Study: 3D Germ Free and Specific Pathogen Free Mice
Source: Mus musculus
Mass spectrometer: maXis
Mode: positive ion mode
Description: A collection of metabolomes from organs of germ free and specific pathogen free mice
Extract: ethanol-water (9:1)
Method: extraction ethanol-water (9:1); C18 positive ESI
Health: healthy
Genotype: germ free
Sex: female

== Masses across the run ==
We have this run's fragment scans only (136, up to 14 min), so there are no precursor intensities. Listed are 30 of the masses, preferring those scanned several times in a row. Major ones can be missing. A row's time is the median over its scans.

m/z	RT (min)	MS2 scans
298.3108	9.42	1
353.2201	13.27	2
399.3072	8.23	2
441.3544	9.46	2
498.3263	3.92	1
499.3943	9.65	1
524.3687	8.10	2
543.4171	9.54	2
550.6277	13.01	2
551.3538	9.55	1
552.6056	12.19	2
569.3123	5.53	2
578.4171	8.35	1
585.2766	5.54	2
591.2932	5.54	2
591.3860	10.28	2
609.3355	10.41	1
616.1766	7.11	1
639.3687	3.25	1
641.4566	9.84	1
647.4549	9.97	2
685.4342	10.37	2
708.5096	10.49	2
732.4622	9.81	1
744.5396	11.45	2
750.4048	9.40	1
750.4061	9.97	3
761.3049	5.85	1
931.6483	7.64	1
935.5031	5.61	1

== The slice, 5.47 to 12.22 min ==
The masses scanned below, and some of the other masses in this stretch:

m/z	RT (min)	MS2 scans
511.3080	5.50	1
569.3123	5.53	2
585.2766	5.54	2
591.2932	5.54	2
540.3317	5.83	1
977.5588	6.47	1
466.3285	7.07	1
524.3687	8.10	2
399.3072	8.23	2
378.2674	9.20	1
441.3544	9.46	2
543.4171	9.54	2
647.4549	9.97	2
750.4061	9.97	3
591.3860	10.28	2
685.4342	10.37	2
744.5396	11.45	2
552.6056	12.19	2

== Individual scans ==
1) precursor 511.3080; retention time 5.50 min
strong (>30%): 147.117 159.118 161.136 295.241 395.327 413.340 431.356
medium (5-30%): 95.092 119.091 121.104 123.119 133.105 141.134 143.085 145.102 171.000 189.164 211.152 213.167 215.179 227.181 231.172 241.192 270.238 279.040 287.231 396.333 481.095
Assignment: Ion formula probably C28H47O6S+.

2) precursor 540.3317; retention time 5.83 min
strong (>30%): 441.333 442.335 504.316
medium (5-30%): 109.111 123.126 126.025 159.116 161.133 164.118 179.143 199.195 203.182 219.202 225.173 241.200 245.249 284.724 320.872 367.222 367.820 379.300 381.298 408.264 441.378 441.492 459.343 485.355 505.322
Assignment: Ion formula probably C29H50NO6S+. This scan alone may not settle the call.

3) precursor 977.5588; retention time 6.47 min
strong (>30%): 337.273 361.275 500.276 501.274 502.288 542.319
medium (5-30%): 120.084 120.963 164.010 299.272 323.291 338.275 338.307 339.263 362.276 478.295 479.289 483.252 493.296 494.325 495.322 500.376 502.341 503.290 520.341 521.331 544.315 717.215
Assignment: Ion formula probably C46H88N2NaO14P2+. This ion alone may not settle the call.
Peak formulas, by exact mass: 323.291: C19H40NaO2+

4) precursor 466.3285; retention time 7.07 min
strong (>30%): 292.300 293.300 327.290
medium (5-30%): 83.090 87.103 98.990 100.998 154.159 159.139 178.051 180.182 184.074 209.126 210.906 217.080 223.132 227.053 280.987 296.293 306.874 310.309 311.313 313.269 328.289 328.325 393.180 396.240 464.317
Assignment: A weak lead: LPE O-18:1, C23H48NO6P, [M+H]+. This scan alone may not settle the call.
Peak formulas, by exact mass: 154.159: C10H20N+; 184.074: C5H15NO4P+; 223.132: C13H19O3+; 292.300: C20H38N+; 296.293: C19H38NO+; 310.309: C20H40NO+; 327.290: C20H39O3+

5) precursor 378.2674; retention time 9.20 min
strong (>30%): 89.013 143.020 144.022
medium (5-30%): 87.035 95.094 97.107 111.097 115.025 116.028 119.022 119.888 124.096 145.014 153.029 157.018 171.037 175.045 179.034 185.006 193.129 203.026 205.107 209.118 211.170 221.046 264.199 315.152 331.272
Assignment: By mass alone: 153.029 C6H5N2O3+, 145.014 C5H5O5+.

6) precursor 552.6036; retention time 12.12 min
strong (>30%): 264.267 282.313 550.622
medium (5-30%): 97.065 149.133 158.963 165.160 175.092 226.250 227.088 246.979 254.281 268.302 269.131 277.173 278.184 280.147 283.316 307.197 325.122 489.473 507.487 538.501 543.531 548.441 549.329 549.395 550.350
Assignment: By mass alone: 149.133 C11H17+, 97.065 C6H9O+.

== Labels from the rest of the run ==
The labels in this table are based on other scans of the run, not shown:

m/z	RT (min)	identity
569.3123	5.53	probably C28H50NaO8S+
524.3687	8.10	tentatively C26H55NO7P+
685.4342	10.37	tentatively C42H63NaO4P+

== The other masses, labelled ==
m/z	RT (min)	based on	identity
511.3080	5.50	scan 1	tentatively C28H47O6S+
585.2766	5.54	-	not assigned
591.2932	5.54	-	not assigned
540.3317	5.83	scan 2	tentatively C29H50NO6S+
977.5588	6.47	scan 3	tentatively C46H88N2NaO14P2+
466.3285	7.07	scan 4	tentatively LPE O-18:1, C23H48NO6P [M+H]+
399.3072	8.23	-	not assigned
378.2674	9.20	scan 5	not assigned
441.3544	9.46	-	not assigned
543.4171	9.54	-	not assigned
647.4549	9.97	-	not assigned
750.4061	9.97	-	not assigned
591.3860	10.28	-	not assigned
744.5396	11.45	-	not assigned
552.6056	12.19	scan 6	not assigned